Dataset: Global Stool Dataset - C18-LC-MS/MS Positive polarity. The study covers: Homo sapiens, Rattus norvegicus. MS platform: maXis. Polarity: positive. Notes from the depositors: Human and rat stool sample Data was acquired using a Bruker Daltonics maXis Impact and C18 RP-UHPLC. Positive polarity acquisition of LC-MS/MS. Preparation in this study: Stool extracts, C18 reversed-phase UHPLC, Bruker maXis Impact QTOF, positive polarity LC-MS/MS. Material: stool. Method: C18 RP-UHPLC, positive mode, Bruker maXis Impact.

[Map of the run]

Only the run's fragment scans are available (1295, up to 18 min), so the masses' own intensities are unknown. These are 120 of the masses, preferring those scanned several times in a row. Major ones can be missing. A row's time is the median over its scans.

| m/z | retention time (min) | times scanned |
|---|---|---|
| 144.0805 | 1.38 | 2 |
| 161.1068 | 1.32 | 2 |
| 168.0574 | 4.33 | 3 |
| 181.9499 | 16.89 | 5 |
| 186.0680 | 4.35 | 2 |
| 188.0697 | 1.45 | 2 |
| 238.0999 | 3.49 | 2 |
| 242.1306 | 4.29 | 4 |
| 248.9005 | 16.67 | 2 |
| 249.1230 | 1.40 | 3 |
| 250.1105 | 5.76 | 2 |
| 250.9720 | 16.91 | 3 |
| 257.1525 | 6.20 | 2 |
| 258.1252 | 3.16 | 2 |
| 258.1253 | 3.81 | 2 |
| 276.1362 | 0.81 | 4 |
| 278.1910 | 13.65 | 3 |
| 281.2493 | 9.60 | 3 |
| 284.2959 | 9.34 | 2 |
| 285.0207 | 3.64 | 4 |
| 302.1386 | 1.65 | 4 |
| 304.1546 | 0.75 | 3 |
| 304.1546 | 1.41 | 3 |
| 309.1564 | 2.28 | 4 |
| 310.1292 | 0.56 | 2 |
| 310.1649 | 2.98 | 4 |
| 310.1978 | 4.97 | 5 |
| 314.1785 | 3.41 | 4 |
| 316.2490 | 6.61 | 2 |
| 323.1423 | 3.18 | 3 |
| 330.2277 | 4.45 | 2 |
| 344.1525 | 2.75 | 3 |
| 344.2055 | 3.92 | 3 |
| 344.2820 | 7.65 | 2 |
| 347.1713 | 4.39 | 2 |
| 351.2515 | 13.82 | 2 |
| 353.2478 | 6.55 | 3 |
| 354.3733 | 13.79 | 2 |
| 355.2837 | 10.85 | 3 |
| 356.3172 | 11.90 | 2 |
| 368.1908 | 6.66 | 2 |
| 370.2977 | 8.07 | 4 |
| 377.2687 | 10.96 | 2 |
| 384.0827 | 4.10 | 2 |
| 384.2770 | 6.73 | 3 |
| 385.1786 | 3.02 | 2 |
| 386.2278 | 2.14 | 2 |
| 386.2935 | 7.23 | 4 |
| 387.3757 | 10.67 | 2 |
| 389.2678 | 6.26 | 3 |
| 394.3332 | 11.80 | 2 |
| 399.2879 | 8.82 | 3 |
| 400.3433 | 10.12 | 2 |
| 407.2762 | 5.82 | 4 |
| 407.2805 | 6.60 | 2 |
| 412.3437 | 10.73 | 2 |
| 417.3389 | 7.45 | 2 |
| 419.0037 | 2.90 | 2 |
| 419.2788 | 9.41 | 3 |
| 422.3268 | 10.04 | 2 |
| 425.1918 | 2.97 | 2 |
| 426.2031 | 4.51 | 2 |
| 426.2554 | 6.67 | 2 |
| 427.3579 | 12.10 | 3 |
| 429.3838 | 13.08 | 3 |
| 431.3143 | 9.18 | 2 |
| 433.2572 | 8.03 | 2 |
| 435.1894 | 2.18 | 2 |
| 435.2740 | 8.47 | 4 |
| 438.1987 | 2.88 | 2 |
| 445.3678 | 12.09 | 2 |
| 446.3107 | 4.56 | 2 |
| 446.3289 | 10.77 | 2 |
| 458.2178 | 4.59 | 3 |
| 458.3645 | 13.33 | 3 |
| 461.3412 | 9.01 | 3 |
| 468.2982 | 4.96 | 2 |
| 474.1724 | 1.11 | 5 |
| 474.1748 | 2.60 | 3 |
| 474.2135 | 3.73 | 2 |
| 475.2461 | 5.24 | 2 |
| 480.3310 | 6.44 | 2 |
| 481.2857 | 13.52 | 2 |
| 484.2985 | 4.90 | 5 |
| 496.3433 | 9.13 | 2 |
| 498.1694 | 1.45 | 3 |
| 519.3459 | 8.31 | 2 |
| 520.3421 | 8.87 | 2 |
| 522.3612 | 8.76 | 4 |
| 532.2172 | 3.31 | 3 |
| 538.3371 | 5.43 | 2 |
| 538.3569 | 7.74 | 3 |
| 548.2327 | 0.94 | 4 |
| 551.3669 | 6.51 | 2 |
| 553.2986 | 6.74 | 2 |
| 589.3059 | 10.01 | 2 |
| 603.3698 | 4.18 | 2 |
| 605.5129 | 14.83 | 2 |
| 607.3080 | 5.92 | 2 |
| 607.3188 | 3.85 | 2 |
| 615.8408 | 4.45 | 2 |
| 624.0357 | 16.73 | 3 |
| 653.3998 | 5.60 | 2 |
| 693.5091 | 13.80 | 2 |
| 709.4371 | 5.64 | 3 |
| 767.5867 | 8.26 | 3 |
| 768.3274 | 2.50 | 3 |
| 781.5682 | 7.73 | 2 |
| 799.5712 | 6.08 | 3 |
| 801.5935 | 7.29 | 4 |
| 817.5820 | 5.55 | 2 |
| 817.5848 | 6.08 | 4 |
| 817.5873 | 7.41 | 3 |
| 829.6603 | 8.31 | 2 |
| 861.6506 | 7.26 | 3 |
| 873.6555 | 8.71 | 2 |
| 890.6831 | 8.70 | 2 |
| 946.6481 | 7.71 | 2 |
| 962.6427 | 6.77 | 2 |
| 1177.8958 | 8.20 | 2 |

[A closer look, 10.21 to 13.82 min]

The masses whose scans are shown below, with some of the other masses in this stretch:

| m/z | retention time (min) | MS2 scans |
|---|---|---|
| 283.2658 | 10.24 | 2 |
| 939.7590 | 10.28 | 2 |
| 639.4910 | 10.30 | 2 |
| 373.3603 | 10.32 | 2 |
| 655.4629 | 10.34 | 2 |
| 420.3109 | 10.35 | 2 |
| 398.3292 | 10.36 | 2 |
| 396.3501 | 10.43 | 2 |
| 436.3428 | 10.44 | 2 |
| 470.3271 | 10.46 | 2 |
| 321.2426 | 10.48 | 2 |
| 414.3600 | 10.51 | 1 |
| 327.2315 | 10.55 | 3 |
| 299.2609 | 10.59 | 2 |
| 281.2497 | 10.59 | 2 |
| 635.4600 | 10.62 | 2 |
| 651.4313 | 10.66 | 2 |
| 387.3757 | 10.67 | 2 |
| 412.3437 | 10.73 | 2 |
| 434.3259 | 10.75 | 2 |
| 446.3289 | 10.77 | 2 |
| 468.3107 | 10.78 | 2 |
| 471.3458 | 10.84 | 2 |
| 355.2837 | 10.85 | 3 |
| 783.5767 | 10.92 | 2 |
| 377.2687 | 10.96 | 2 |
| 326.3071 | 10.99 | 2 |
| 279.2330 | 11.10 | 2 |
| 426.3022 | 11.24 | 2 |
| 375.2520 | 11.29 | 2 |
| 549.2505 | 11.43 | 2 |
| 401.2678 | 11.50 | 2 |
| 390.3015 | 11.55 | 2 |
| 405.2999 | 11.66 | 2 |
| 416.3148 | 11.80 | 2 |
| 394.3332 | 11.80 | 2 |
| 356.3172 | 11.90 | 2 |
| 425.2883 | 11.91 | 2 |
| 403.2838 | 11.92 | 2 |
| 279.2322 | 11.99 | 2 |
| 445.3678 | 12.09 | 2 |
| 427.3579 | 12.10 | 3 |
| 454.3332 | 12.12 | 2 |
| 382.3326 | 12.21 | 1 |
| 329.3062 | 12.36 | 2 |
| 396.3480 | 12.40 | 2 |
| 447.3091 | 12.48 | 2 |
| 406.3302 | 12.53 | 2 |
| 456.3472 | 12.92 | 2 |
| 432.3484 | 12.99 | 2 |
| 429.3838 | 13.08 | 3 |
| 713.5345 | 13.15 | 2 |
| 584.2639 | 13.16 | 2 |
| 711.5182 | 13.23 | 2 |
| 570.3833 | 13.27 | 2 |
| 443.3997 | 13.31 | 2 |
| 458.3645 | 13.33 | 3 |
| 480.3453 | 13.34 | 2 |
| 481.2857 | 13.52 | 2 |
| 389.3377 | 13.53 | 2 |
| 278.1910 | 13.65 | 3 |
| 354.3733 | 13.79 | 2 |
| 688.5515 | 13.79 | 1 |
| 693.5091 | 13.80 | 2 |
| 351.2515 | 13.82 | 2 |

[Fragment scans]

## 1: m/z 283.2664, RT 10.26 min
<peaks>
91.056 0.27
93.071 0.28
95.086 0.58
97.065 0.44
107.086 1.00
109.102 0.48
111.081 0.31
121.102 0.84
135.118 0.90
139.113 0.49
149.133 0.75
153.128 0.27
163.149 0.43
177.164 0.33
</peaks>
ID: Ion formula probably C18H35O2+. Another ion of the same compound would help confirm this. (p = 0.60).
Peaks:
- 91.056: C7H7+
- 93.071: C7H9+
- 95.086: C7H11+
- 97.065: C6H9O+
- 107.086: C8H11+
- 109.102: C8H13+
- 111.081: C7H11O+
- 121.102: C9H13+
- 135.118: C10H15+
- 139.113: C9H15O+
- 149.133: C11H17+
- 153.128: C10H17O+

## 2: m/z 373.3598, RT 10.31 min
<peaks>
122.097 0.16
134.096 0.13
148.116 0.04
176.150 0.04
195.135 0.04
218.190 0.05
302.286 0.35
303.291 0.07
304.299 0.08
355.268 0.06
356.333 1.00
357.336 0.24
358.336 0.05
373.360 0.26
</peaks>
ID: Ion formula C25H45N2+; adduct and structure open. (p = 0.99).
Peaks:
- 122.097: C8H12N+
- 134.096: C9H12N+
- 218.190: C15H24N+
- 302.286: C21H36N+
- 304.299: C21H38N+
- 356.333: C25H42N+
- 373.360: precursor

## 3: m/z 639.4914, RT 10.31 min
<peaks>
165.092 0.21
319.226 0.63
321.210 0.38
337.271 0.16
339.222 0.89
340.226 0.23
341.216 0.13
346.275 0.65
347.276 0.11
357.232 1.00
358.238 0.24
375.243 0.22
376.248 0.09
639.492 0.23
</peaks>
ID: Ion formula probably C36H67N2O7+. This spectrum alone may not be enough to confirm it. (p = 0.62).
Peaks:
- 165.092: C10H13O2+
- 346.275: C22H36NO2+
- 639.492: precursor
Possible structures for C36H66N2O7 [M+H]+ (probability):
- CC(C)CCCCCCCC=CCCC(=O)OC(CCCCCCCCCCC(C)C)CC(=O)NCC(=O)NC(CO)C(=O)O: 0.16
- CCCCCC=CCCCCCCCC(=O)OC(CCCCCCCC)CCCCCCC(=O)NCC(=O)NC(CO)C(=O)O: 0.06
- none of these: 0.78

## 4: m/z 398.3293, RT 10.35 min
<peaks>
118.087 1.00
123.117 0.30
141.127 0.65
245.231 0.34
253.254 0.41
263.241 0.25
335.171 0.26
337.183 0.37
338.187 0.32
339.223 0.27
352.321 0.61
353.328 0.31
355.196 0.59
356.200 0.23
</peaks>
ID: Ion formula probably C23H44NO4+. A better scan would help confirm this. Much of the strong signal is not assigned to this ion.

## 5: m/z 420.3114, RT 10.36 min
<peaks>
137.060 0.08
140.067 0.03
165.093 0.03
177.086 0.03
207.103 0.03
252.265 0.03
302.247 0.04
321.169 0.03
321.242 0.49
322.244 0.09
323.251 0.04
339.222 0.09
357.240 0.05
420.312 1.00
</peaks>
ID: Ion formula probably C23H43NNaO4+. Another ion of the same compound would help confirm this. (p = 0.55).
Peaks:
- 137.060: C8H9O2+
- 140.067: C5H11NNaO2+
- 207.103: C12H15O3+
- 420.312: precursor

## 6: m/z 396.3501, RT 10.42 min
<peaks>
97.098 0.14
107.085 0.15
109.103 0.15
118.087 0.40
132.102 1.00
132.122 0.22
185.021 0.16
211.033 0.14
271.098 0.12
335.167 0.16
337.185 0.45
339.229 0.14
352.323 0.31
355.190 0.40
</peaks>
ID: Ion formula probably C24H46NO3+. A better scan would help confirm this. Much of the strong signal is not assigned to this ion.

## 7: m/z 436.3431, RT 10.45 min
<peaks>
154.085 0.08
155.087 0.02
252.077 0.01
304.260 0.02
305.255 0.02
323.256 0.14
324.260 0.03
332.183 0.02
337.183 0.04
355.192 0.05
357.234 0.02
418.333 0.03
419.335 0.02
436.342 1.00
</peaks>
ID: Ion formula probably C24H47NNaO4+. Another ion of the same compound would help confirm this. (p = 0.52).
Peaks:
- 304.260: C18H35NNaO+
- 418.333: C24H45NNaO3+
- 436.342: precursor

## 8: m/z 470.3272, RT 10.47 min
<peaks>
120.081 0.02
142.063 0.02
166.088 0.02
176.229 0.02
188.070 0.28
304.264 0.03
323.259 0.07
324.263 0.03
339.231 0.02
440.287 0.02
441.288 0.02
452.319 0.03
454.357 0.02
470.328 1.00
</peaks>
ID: Ion formula probably C29H44NO4+. (p = 0.53).
Peaks:
- 120.081: C8H10N+
- 142.063: C10H8N+
- 166.088: C9H12NO2+
- 188.070: C11H10NO2+
- 304.264: C20H34NO+
- 323.259: C20H35O3+
- 339.231: C23H31O2+
- 452.319: C29H42NO3+
- 470.328: precursor

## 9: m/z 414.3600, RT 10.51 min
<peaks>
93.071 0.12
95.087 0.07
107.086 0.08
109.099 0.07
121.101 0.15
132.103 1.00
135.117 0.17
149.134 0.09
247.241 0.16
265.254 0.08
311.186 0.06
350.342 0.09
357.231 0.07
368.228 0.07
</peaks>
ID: Ion formula probably C24H48NO4+. (p = 0.54).
Peaks:
- 93.071: C7H9+
- 95.087: C7H11+
- 107.086: C8H11+
- 121.101: C9H13+
- 132.103: C6H14NO2+
- 135.117: C10H15+
- 149.134: C11H17+
- 265.254: C18H33O+
- 350.342: C23H44NO+

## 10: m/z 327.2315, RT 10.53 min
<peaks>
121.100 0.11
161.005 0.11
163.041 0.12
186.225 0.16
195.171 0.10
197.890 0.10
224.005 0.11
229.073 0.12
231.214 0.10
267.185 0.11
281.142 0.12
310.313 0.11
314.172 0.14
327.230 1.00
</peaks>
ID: Ion formula probably C20H32NaO2+. A better scan would help confirm this.

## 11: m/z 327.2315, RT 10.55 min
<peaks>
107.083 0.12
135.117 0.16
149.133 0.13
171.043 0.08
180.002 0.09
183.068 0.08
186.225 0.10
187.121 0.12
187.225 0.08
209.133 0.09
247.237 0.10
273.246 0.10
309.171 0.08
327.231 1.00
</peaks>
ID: Ion formula probably C20H32NaO2+. A better scan would help confirm this.

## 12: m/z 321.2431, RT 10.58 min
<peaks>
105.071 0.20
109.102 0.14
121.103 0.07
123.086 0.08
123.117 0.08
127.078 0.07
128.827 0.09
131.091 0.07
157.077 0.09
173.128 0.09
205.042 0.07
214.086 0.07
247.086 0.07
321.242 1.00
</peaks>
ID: Ion formula probably C18H34NaO3+. Another ion of the same compound would help confirm this.

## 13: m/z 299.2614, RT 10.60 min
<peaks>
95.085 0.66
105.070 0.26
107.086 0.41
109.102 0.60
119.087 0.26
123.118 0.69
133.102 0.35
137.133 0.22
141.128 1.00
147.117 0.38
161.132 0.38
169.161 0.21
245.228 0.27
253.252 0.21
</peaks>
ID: [M+H]+ of C18H34O3; best candidate, uncertain: 10-Oxooctadecanoic acid, CCCCCCCCC(=O)CCCCCCCCC(=O)O. A better scan would help confirm this. (p = 0.57).
Peaks:
- 95.085: C7H11+
- 105.070: C8H9+
- 107.086: C8H11+
- 109.102: C8H13+
- 119.087: C9H11+
- 123.118: C9H15+
- 133.102: C10H13+
- 137.133: C10H17+
- 141.128: C9H17O+
- 147.117: C11H15+
- 161.132: C12H17+
- 245.228: C18H29+
- 253.252: C17H33O+
Possible structures for C18H34O3 [M+H]+ (probability):
- 10-Oxooctadecanoic acid, CCCCCCCCC(=O)CCCCCCCCC(=O)O: 0.57
- FA 18:1+1O, CCCCCCCCC1OC1CCCCCCCC(=O)O: 0.03
- none of these: 0.40

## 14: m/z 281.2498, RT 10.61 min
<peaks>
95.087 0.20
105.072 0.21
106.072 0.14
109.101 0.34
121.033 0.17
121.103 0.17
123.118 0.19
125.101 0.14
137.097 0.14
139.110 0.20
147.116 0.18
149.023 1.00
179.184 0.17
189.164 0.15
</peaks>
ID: Elutes with scan 13, and together they fit one molecule, C18H34O3, as [M+H]+ there and [M+H-H2O]+ here. The ion is then C18H33O2+.

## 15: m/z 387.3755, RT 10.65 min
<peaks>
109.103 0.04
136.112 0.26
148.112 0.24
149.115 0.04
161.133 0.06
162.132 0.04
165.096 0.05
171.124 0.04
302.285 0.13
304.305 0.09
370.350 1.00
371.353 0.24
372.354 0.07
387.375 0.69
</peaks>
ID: Ion formula C26H47N2+; adduct and structure open. (p = 0.92).
Peaks:
- 136.112: C9H14N+
- 148.112: C10H14N+
- 161.133: C12H17+
- 302.285: C21H36N+
- 370.350: C26H44N+
- 387.375: precursor

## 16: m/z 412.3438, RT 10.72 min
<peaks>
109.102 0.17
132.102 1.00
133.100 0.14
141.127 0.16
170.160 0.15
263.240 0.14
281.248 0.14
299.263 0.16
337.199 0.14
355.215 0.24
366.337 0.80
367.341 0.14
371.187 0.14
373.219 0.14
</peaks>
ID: Ion formula probably C24H46NO4+. (p = 0.54).
Peaks:
- 109.102: C8H13+
- 132.102: C6H14NO2+
- 133.100: C10H13+
- 141.127: C9H17O+
- 263.240: C18H31O+
- 281.248: C18H33O2+
- 366.337: C23H44NO2+

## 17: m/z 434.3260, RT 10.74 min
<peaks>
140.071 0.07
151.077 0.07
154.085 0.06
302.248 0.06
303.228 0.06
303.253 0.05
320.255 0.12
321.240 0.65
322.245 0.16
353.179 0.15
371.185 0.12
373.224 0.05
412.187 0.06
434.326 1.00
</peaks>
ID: Ion formula probably C26H44NO4+. A better scan would help confirm this. (p = 0.73).
Peaks:
- 140.071: C7H10NO2+
- 151.077: C9H11O2+
- 154.085: C8H12NO2+
- 302.248: C20H32NO+
- 303.253: C17H35O4+
- 320.255: C20H34NO2+
- 321.240: C20H33O3+
- 434.326: precursor

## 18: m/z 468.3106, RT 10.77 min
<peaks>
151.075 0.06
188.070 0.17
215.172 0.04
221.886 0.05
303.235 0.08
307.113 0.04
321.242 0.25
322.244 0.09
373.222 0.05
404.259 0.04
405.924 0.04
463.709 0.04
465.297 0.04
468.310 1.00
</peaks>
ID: C27H43NNaO4+; most likely C27H43NO4 as [M+Na]+. No structure assigned. (p = 0.91). Class: Carboxylic acids and derivatives. Another ion of the same compound would help confirm this.
Peaks:
- 303.235: C20H31O2+
- 468.310: precursor

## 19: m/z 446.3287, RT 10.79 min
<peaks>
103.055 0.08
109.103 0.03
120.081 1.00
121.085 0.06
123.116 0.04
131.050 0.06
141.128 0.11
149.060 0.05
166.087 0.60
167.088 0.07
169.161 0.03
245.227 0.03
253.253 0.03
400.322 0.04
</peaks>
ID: Elutes with scan 18, and the two masses fit one molecule, C27H43NO4, as [M+Na]+ there and [M+H]+ here. So this ion is probably C27H44NO4+.
Peaks:
- 103.055: C8H7+
- 120.081: C8H10N+
- 131.050: C9H7O+
- 141.128: C9H17O+
- 149.060: C9H9O2+
- 166.087: C9H12NO2+

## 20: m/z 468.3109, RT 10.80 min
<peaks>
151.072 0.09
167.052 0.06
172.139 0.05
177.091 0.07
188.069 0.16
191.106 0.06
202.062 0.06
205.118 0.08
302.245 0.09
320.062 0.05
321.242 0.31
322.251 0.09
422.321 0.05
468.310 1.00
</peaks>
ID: C27H43NNaO4+; most likely C27H43NO4 as [M+Na]+. No structure assigned. (p = 0.88). Class: Carboxylic acids and derivatives. Another ion of the same compound would help confirm this.
Peaks:
- 151.072: C7H12NaO2+
- 205.118: C11H18NaO2+
- 322.251: C21H33NNa+
- 468.310: precursor

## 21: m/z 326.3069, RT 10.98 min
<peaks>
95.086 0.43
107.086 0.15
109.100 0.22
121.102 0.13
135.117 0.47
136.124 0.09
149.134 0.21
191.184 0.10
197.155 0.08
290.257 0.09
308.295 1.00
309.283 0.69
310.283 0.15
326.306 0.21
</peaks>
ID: Ion formula C20H40NO2+; adduct and structure open. (p = 1.00).
Peaks:
- 95.086: C7H11+
- 107.086: C8H11+
- 109.100: C8H13+
- 121.102: C9H13+
- 135.117: C10H15+
- 149.134: C11H17+
- 197.155: C12H21O2+
- 308.295: C20H38NO+
- 326.306: precursor

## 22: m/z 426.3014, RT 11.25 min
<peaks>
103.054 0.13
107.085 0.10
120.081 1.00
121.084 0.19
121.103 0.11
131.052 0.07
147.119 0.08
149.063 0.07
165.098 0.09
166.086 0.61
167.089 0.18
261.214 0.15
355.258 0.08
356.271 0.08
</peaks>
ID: Likely the lipid FA 18:3 amide of phenylalanine (C27H39NO3, [M+H]+). (p = 0.76).
Peaks:
- 103.054: C8H7+
- 107.085: C8H11+
- 120.081: C8H10N+
- 121.103: C9H13+
- 166.086: C9H12NO2+

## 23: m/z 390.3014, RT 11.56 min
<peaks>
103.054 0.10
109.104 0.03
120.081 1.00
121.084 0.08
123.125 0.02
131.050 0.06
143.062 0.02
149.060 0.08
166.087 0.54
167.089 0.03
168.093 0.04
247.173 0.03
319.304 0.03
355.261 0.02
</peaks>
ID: [M+H]+ of C24H39NO3; probably Phe-C15:0, CCCCCCCCCCCCCCC(=O)NC(Cc1ccccc1)C(=O)O or a near isomer. (p = 0.82). Class: Carboxylic acids and derivatives.
Peaks:
- 103.054: C8H7+
- 120.081: C8H10N+
- 131.050: C9H7O+
- 149.060: C9H9O2+
- 166.087: C9H12NO2+

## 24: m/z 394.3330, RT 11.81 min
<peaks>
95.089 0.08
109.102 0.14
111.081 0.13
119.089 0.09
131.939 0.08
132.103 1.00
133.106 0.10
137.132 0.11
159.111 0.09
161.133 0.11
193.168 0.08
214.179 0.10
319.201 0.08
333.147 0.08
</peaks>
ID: Ion formula C24H44NO3+; adduct and structure open. (p = 0.94).
Peaks:
- 109.102: C8H13+
- 111.081: C7H11O+
- 132.103: C6H14NO2+
- 137.132: C10H17+
- 161.133: C12H17+
- 214.179: C12H24NO2+

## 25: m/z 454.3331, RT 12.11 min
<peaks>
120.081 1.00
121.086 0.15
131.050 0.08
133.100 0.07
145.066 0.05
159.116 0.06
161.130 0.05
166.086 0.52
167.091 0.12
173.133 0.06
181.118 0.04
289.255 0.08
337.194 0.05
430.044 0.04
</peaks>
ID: C29H44NO3+; most likely C29H43NO3 as [M+H]+. No structure assigned. (p = 0.80). Class: Carboxylic acids and derivatives.
Peaks:
- 120.081: C8H10N+
- 131.050: C9H7O+
- 133.100: C10H13+
- 145.066: C10H9O+
- 159.116: C12H15+
- 166.086: C9H12NO2+
- 173.133: C13H17+
- 289.255: C20H33O+

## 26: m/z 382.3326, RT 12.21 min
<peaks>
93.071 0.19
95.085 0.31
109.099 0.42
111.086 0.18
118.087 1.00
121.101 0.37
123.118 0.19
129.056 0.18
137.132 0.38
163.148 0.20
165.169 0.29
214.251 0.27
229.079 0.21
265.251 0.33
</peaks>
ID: Tentatively the lipid FA 18:1 amide of valine (C23H43NO3, [M+H]+).

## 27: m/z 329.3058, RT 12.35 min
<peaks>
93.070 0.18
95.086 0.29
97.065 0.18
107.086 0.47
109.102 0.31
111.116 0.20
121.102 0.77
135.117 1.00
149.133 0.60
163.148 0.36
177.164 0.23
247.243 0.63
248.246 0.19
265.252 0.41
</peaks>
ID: C20H41O3+; most likely C20H40O3 as [M+H]+. No structure assigned. (p = 0.97). Class: Fatty Acyls.
Peaks:
- 93.070: C7H9+
- 95.086: C7H11+
- 97.065: C6H9O+
- 107.086: C8H11+
- 109.102: C8H13+
- 111.116: C8H15+
- 121.102: C9H13+
- 135.117: C10H15+
- 149.133: C11H17+
- 163.148: C12H19+
- 177.164: C13H21+
- 247.243: C18H31+
- 265.252: C18H33O+
Possible structures for C20H40O3 [M+H]+ (probability):
- ethyl 18-hydroxyoctadecanoate, CCOC(=O)CCCCCCCCCCCCCCCCCO: 0.08
- ethyl 12-hydroxyoctadecanoate, CCCCCCC(O)CCCCCCCCCCC(=O)OCC: 0.06
- ethyl 10-hydroxyoctadecanoate, CCCCCCCCC(O)CCCCCCCCC(=O)OCC: 0.04
- none of these: 0.82

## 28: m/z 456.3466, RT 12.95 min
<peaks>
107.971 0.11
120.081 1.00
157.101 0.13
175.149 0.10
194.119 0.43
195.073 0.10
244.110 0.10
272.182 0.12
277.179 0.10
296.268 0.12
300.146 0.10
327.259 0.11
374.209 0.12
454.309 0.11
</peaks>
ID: Ion formula probably C29H46NO3+. (p = 0.80).
Peaks:
- 120.081: C8H10N+
- 157.101: C12H13+
- 175.149: C13H19+
- 194.119: C11H16NO2+
- 277.179: C17H25O3+

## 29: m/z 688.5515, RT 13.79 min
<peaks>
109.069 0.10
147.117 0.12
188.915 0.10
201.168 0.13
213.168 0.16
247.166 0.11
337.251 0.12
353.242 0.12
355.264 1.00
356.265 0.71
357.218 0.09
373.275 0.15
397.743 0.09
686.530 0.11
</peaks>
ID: Ion formula C42H74NO6+; adduct and structure open.

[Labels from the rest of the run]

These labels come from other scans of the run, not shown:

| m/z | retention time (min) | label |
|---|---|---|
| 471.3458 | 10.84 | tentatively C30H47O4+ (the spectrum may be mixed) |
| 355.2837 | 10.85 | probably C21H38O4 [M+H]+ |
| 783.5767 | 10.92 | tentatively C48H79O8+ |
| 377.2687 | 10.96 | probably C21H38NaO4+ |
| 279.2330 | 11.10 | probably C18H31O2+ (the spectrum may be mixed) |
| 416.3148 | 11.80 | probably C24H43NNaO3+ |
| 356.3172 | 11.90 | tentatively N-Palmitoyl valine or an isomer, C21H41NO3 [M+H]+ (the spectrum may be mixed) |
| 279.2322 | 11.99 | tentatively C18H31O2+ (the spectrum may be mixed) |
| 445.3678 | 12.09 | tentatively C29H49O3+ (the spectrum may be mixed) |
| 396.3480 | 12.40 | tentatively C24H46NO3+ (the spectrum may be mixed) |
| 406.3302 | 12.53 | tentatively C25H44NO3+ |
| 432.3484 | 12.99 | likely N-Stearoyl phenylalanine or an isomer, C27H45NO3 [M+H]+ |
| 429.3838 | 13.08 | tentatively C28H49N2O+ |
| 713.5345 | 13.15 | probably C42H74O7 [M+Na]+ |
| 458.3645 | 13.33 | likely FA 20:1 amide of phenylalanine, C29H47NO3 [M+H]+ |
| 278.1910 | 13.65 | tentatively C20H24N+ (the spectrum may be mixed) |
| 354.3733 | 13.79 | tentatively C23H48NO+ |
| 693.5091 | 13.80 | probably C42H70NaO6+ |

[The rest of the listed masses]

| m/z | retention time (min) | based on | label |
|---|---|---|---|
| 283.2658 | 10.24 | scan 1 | tentatively C18H35O2+ |
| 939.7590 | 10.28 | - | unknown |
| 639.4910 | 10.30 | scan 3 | tentatively C36H67N2O7+ |
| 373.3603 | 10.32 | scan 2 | C25H45N2+ |
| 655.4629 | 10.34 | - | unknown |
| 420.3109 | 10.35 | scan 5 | tentatively C23H43NNaO4+ |
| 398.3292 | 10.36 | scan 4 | tentatively C23H44NO4+ (the spectrum may be mixed) |
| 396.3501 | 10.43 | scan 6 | tentatively C24H46NO3+ (the spectrum may be mixed) |
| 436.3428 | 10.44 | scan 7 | tentatively C24H47NNaO4+ |
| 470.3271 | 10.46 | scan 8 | tentatively C29H44NO4+ |
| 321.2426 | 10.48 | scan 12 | tentatively C18H34NaO3+ |
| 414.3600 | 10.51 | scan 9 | tentatively C24H48NO4+ |
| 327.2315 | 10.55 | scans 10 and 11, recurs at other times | tentatively C20H32NaO2+ (perhaps background, or a peak's tail) |
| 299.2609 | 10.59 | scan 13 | tentatively 10-Oxooctadecanoic acid, C18H34O3 [M+H]+ |
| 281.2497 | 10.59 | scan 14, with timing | probably [M+H-H2O]+ of the molecule that gives 299.2609 (tentatively 10-Oxooctadecanoic acid) |
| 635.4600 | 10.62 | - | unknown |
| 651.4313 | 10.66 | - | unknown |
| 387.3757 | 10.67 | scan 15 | C26H47N2+ |
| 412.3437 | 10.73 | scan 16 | tentatively C24H46NO4+ |
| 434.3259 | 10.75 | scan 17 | tentatively C26H44NO4+ |
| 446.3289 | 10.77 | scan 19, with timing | probably [M+H]+ of the molecule that gives 468.3107 (C27H43NO4) |
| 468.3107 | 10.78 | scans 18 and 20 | probably C27H43NO4 [M+Na]+ |
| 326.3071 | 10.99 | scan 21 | C20H40NO2+ |
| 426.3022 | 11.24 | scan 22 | likely FA 18:3 amide of phenylalanine, C27H39NO3 [M+H]+ |
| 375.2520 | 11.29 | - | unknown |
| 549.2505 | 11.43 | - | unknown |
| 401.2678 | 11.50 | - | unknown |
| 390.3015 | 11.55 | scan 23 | likely Phe-C15:0 or an isomer, C24H39NO3 [M+H]+ |
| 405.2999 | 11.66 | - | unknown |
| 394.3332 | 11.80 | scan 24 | C24H44NO3+ |
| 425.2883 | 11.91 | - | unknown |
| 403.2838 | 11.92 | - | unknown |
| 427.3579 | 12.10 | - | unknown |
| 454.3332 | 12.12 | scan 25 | probably C29H43NO3 [M+H]+ |
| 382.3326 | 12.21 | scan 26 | tentatively FA 18:1 amide of valine, C23H43NO3 [M+H]+ |
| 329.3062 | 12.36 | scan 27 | probably C20H40O3 [M+H]+ |
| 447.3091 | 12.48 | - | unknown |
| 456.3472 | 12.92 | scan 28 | tentatively C29H46NO3+ |
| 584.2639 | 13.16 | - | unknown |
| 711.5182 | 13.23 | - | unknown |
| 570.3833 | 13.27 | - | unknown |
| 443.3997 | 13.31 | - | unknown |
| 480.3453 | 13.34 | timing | probably [M+Na]+ of the molecule that gives 458.3645 (likely FA 20:1 amide of phenylalanine) |
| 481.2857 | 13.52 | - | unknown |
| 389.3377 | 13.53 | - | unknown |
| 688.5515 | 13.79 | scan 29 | probably C42H74NO6+ |
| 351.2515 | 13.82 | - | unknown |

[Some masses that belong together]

- At 10.59 min, 2 masses probably come from one molecule, tentatively 10-Oxooctadecanoic acid (C18H34O3): 299.2609 [M+H]+ and 281.2497 [M+H-H2O]+.
- At 10.78 min, 2 masses probably come from one molecule, C27H43NO4: 468.3107 [M+Na]+ and 446.3289 [M+H]+.
- At 13.33 min, 2 masses probably come from one molecule, likely FA 20:1 amide of phenylalanine (C29H47NO3): 458.3645 [M+H]+ and 480.3453 [M+Na]+.